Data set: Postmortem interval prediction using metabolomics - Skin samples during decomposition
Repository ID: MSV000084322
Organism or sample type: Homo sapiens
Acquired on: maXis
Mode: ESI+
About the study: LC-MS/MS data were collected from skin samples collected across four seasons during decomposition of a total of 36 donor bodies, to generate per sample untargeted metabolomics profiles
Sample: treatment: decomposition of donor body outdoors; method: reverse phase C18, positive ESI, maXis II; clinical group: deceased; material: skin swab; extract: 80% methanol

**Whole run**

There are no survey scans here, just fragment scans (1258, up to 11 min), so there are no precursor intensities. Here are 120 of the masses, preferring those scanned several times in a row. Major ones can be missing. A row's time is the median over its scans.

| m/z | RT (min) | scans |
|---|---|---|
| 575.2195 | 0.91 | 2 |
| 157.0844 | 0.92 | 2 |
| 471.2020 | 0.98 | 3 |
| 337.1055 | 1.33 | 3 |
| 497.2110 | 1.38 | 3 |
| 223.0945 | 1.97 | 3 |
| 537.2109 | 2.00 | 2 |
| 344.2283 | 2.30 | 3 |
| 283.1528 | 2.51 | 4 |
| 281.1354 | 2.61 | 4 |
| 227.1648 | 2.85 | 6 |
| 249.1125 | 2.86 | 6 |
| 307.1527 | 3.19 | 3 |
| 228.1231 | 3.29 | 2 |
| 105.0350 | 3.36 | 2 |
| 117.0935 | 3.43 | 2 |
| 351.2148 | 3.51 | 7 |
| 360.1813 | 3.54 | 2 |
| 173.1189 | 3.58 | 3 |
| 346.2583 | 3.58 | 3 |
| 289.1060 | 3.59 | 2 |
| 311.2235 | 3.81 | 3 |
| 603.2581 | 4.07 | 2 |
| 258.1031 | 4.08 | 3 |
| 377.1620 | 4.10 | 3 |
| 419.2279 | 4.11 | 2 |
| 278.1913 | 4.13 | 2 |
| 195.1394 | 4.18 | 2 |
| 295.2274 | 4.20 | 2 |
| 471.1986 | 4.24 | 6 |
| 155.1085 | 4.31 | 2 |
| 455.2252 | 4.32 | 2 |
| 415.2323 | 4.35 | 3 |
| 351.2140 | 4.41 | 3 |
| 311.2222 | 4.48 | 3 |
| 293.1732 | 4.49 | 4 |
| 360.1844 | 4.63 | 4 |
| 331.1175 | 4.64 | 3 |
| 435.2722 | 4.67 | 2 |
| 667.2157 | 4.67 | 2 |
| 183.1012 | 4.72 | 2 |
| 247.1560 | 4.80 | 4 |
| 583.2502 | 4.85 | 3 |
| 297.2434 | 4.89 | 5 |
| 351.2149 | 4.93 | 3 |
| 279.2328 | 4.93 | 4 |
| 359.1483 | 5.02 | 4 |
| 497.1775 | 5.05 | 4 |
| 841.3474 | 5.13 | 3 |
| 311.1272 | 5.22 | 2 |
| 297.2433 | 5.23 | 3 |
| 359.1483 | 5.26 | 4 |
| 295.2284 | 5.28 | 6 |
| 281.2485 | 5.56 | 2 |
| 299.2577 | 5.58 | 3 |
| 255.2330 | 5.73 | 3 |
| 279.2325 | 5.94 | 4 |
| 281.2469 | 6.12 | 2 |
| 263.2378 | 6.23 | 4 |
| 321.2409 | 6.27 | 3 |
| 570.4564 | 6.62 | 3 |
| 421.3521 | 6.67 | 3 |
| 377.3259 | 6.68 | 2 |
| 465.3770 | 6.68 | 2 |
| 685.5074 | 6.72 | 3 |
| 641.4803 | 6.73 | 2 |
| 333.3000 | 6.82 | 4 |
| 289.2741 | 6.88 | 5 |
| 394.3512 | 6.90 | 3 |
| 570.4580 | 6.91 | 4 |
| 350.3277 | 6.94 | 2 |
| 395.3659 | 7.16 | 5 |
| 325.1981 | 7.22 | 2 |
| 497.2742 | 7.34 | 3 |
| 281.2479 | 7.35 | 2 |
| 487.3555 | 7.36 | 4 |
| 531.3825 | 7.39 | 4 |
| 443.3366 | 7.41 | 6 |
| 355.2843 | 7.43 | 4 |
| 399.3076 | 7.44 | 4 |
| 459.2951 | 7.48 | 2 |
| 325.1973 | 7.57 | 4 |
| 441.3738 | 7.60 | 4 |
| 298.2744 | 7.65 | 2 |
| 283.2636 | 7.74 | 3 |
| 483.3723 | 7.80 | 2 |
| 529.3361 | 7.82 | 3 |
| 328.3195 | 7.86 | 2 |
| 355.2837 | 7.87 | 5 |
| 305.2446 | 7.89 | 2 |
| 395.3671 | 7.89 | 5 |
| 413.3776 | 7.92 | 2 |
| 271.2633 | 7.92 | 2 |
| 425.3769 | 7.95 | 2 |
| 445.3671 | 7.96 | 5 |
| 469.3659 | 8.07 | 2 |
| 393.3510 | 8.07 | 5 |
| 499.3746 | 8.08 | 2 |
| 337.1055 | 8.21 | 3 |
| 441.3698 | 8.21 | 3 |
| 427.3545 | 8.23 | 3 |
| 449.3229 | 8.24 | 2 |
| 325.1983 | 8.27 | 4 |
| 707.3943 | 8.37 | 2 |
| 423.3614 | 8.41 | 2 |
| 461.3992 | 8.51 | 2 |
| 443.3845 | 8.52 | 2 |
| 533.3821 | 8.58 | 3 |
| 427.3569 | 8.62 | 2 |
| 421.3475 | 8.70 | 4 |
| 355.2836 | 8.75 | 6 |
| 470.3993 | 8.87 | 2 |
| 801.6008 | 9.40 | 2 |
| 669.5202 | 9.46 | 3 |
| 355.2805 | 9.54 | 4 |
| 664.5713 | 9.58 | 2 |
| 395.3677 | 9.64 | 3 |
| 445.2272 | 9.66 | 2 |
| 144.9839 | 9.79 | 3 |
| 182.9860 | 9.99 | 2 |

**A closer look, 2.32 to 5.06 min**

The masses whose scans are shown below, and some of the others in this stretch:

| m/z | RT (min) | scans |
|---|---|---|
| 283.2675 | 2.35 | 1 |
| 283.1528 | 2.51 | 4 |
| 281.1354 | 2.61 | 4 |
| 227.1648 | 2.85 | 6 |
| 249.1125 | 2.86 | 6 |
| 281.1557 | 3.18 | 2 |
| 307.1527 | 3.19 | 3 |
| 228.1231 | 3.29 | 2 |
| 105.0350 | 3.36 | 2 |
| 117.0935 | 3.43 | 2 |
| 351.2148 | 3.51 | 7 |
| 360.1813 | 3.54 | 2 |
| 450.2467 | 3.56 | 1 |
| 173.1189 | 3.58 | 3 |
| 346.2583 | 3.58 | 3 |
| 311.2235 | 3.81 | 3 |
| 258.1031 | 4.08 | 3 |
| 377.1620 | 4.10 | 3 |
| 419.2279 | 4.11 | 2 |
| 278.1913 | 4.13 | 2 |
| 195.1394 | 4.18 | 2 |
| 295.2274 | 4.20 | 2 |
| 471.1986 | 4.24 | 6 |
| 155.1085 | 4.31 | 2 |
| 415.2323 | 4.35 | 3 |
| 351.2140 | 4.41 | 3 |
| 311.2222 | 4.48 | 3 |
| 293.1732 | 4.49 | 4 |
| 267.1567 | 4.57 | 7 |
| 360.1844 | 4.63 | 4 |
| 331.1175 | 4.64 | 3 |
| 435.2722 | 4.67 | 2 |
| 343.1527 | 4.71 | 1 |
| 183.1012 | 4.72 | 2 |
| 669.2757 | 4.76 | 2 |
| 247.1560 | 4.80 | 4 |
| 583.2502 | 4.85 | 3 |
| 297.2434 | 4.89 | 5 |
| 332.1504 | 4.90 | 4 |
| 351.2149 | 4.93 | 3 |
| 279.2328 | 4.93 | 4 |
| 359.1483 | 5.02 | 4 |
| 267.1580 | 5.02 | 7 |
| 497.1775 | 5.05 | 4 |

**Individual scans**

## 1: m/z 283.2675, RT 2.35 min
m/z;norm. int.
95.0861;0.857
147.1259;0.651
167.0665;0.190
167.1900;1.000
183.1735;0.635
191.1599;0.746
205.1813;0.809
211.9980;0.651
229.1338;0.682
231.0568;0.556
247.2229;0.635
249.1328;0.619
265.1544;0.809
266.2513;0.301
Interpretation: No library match. Formula: undetermined.

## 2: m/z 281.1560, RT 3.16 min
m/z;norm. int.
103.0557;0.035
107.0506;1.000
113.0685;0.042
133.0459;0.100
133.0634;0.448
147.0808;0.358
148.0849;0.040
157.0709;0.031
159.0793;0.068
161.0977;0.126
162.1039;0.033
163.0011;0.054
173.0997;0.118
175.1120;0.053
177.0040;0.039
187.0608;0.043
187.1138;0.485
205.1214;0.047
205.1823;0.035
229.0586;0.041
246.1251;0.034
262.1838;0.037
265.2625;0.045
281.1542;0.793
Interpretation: Tentative composition C19H21O2+. Estimated probability 0.70.
Peak assignments: 107.0506 = C7H7O+; 133.0634 = C9H9O+; 147.0808 = C10H11O+; 159.0793 = C11H11O+; 161.0977 = C11H13O+; 175.1120 = C12H15O+; 187.1138 = C13H15O+; 205.1214 = C13H17O2+; 281.1542 = precursor

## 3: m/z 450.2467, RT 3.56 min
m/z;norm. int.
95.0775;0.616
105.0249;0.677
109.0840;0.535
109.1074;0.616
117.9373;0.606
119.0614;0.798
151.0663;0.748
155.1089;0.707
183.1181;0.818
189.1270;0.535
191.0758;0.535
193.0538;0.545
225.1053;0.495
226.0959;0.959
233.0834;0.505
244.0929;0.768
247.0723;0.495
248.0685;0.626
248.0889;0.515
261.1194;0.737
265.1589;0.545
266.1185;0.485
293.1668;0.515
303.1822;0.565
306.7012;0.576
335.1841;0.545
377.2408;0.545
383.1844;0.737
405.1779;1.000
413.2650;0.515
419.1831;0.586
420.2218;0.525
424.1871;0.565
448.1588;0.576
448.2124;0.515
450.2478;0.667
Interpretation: Tentative composition C24H36NO7+. Another ion of the same compound would help confirm this. Much of the strong signal is not assigned to this ion.

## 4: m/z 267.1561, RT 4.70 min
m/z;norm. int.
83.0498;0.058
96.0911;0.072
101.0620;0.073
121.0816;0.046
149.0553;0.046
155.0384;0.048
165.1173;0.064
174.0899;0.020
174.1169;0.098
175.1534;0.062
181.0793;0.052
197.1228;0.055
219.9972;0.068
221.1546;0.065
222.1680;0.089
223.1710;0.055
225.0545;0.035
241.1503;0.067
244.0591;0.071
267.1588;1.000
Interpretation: Tentative composition C15H23O4+. This scan alone may not settle the call.

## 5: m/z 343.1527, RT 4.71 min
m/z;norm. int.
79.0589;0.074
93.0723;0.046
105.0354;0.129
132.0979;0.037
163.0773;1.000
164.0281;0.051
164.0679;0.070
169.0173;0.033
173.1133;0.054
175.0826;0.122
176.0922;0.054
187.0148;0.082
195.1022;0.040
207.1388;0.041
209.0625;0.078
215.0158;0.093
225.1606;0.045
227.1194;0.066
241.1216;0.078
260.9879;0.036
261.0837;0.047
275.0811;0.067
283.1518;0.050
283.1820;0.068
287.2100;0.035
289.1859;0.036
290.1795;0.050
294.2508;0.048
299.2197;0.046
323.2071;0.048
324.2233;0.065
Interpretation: The ion is C20H23O5+. This scan alone may not settle the call. Much of the strong signal is not assigned to this ion.

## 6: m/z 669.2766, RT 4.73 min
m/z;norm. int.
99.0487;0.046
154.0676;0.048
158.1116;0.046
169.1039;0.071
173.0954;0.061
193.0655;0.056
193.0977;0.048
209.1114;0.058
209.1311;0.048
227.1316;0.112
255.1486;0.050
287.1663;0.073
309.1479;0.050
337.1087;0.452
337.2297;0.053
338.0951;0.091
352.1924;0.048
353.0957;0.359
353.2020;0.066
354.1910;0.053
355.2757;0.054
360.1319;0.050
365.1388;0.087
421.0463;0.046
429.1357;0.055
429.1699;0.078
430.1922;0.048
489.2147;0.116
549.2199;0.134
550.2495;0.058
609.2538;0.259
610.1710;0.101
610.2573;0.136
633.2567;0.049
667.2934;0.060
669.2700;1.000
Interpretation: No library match. Tentative formulas, best first: C36H40F3N2O7+ 0.53. Top candidate: [M+H]+ of C36H39F3N2O7. If C36H40F3N2O7+: fragment formulas: 633.2567 C36H36F3N2O5+, 610.2573 C34H38F2NO7+, 609.2538 C34H36F3N2O5+, 421.0463 C21H10FN2O7+. Precursor loses 2 H2O to 633.2567, C2H4O2 to 609.2538, C6H12O6 to 489.2147.

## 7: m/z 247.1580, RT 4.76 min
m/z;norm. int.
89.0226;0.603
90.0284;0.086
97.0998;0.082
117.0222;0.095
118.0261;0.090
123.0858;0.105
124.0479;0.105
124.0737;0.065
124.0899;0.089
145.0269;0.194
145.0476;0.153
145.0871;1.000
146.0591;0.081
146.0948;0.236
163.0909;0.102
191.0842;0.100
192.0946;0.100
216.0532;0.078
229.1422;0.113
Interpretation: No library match. Formula: undetermined. Small ions: 97.0998 C7H13+.

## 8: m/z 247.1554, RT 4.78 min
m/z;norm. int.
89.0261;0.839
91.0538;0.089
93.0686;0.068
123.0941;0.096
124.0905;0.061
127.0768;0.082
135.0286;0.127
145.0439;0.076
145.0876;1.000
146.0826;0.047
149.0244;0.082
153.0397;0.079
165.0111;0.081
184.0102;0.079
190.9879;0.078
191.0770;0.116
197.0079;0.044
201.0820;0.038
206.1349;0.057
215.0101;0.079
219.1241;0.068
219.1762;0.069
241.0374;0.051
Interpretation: Ion C12H23O5+, likely [M+H]+ of C12H22O5; structure open. This scan alone may not settle the call. Estimated probability 0.91.
Ranked candidates for C12H22O5 [M+H]+: dibutyl (s)-malate, CCCCOC(=O)CC(O)C(=O)OCCCC, p=0.17; butyl 2-(2-butoxy-2-oxoethoxy)acetate, CCCCOC(=O)COCC(=O)OCCCC, p=0.05; not listed, p=0.78
Peak assignments: 91.0538 = C7H7+; 93.0686 = C7H9+; 127.0768 = C7H11O2+; 135.0286 = C4H7O5+; 145.0876 = C7H13O3+; 219.1241 = C10H19O5+

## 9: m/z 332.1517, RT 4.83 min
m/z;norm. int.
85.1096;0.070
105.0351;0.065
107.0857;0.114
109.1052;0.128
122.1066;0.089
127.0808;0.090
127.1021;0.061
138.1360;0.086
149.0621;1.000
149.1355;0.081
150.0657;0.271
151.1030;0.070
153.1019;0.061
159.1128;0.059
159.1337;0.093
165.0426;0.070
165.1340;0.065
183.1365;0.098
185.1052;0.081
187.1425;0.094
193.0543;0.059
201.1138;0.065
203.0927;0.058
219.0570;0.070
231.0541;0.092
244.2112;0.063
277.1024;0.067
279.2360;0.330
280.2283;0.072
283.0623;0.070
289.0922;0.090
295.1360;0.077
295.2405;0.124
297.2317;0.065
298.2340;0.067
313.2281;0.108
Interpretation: The ion is C18H22NO5+. This scan alone may not settle the call. Much of the strong signal is not assigned to this ion.

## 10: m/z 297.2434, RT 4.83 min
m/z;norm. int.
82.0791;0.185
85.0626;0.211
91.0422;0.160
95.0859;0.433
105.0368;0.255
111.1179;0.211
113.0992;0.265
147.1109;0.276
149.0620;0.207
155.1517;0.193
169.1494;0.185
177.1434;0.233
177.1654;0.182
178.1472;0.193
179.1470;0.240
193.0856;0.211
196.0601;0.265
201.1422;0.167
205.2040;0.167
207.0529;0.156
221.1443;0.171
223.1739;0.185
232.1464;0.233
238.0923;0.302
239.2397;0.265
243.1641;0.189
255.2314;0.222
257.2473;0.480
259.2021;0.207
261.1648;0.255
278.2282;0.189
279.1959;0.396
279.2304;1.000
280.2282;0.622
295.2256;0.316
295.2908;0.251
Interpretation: Tentative composition C18H33O3+. Much of the strong signal is not assigned to this ion.

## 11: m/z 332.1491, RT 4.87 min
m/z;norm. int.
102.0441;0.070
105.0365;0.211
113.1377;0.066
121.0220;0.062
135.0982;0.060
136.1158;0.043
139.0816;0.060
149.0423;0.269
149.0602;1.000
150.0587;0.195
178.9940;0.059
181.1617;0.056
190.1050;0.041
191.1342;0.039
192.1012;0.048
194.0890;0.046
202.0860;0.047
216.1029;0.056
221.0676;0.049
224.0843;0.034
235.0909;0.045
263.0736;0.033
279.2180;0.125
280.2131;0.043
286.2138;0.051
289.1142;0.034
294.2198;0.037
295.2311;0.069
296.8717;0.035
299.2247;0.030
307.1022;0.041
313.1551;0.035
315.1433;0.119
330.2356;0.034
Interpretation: Ion C18H22NO5+, likely [M+NH4]+ of C18H18O5; structure open. This scan alone may not settle the call. Estimated probability 0.71.
Ranked candidates for C18H18O5 [M+NH4]+: Diethylene glycol dibenzoate, O=C(OCCOCCOC(=O)c1ccccc1)c1ccccc1, p=0.32; not listed, p=0.68
Peak assignments: 149.0602 = C9H9O2+; 192.1012 = C11H14NO2+; 202.0860 = C12H12NO2+; 216.1029 = C13H14NO2+

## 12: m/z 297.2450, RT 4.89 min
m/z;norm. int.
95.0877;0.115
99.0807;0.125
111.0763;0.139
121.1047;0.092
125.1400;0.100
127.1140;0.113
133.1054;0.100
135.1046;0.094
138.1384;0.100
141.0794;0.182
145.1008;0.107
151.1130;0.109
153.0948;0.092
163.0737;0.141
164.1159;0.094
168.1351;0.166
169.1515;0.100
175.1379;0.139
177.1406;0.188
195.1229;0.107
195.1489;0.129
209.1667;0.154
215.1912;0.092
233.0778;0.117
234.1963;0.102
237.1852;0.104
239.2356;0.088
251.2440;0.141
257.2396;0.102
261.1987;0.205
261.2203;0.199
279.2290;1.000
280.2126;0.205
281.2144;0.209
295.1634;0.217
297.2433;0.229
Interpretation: The ion is C18H33O3+. This scan alone may not settle the call. Much of the strong signal is not assigned to this ion.

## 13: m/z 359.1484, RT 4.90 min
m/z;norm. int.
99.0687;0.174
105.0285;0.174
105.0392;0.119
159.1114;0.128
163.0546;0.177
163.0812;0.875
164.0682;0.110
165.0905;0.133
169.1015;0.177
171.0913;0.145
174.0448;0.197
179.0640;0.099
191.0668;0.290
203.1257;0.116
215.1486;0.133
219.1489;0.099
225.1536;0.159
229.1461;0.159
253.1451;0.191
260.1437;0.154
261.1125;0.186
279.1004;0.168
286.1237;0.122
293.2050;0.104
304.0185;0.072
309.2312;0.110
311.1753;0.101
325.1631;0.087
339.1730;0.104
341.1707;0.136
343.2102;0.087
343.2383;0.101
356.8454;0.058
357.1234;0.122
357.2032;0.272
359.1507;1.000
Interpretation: The ion is C20H23O6+. This scan alone may not settle the call. Much of the strong signal is not assigned to this ion.

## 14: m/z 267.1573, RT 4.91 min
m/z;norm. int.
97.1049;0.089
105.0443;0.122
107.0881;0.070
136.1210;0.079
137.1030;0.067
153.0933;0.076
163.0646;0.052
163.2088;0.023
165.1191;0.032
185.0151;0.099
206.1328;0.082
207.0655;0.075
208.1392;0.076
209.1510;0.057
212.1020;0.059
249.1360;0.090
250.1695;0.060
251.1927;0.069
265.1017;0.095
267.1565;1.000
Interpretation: Tentative composition C15H23O4+. This scan alone may not settle the call.

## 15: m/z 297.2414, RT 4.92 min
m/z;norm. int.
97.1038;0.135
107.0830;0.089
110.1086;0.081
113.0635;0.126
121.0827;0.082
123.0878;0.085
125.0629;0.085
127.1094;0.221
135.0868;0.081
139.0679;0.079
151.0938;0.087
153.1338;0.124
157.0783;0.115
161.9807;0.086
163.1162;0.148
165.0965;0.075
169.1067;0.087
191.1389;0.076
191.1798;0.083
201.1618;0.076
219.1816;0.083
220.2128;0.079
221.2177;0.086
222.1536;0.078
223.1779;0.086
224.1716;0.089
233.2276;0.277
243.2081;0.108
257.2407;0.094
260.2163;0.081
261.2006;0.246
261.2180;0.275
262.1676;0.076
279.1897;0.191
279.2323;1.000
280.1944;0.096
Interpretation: The ion is C18H33O3+.

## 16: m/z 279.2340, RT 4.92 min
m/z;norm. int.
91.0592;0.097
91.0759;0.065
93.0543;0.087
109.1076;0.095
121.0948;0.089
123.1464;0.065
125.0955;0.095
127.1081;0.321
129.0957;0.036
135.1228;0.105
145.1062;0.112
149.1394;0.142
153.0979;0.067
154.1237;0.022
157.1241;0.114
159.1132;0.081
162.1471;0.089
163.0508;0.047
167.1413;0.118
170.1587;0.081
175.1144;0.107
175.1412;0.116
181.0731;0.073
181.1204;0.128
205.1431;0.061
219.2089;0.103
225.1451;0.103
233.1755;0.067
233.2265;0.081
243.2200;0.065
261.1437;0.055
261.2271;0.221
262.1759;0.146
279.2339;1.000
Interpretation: The ion is C18H31O2+. This scan alone may not settle the call.

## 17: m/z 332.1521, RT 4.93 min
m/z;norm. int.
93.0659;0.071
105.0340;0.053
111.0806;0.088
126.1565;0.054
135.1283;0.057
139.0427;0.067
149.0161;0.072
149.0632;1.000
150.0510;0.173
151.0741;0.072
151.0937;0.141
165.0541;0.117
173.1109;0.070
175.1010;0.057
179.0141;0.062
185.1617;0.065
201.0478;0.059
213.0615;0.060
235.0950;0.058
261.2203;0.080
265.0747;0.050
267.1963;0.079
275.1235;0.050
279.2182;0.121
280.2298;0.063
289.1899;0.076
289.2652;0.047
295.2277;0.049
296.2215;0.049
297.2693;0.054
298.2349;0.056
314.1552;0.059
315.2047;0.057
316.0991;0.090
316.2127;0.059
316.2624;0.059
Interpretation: Tentative composition C18H22NO5+. This scan alone may not settle the call. Much of the strong signal is not assigned to this ion.

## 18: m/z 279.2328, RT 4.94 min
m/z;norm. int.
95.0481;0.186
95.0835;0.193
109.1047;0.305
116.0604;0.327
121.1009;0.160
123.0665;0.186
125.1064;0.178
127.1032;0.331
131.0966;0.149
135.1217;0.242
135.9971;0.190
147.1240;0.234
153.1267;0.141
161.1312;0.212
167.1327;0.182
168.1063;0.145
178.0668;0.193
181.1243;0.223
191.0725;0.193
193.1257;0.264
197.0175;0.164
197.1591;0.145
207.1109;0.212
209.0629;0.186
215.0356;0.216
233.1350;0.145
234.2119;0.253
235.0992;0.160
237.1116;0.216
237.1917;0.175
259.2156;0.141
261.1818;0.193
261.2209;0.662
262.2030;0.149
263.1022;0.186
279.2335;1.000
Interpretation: Tentative composition C18H31O2+. Much of the strong signal is not assigned to this ion.

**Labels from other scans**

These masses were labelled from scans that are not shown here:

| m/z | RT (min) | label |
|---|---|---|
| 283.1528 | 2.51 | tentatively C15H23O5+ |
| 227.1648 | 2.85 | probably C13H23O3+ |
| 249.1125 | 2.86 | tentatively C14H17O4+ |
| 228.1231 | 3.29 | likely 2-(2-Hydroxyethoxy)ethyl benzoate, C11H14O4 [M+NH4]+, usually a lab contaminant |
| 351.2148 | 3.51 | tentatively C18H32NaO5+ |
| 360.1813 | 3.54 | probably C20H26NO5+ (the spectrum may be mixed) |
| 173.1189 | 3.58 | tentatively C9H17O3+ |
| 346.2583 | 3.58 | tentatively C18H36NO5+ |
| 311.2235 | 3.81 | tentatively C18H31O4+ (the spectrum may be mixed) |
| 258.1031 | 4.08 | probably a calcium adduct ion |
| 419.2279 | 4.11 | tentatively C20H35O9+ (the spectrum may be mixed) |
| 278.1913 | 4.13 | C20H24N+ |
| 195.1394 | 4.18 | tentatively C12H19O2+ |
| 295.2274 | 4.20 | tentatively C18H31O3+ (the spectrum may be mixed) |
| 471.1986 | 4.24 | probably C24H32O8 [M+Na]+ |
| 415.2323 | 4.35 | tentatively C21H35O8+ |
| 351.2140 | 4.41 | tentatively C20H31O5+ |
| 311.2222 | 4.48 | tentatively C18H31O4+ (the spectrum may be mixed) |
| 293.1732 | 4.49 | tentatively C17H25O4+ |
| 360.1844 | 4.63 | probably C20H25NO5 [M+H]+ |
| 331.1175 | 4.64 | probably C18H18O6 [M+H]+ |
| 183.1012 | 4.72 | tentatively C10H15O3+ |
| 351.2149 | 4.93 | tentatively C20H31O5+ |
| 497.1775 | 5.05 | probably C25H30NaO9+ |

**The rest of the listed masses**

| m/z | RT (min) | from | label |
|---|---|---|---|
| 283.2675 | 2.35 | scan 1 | not assigned |
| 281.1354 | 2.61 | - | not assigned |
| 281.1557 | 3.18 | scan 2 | tentatively C19H21O2+ |
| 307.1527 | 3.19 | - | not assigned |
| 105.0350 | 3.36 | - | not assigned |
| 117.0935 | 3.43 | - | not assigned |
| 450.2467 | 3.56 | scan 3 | tentatively C24H36NO7+ (the spectrum may be mixed) |
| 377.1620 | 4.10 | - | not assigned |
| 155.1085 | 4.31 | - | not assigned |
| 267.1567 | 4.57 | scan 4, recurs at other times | tentatively C15H23O4+ (perhaps background, or a peak's tail) |
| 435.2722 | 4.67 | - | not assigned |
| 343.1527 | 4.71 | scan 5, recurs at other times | probably C20H23O5+ (the spectrum may be mixed) (perhaps background, or a peak's tail) |
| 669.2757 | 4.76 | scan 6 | not assigned |
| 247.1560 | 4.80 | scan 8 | probably C12H22O5 [M+H]+ |
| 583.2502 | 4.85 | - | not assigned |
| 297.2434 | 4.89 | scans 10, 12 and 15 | tentatively C18H33O3+ (the spectrum may be mixed) |
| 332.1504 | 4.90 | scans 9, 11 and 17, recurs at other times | probably C18H18O5 [M+NH4]+ (perhaps background, or a peak's tail) |
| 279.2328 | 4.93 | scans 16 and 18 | probably C18H31O2+ |
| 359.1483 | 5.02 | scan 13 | probably C20H23O6+ (the spectrum may be mixed) |
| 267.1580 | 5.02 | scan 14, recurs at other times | tentatively C15H23O4+ (perhaps background, or a peak's tail) |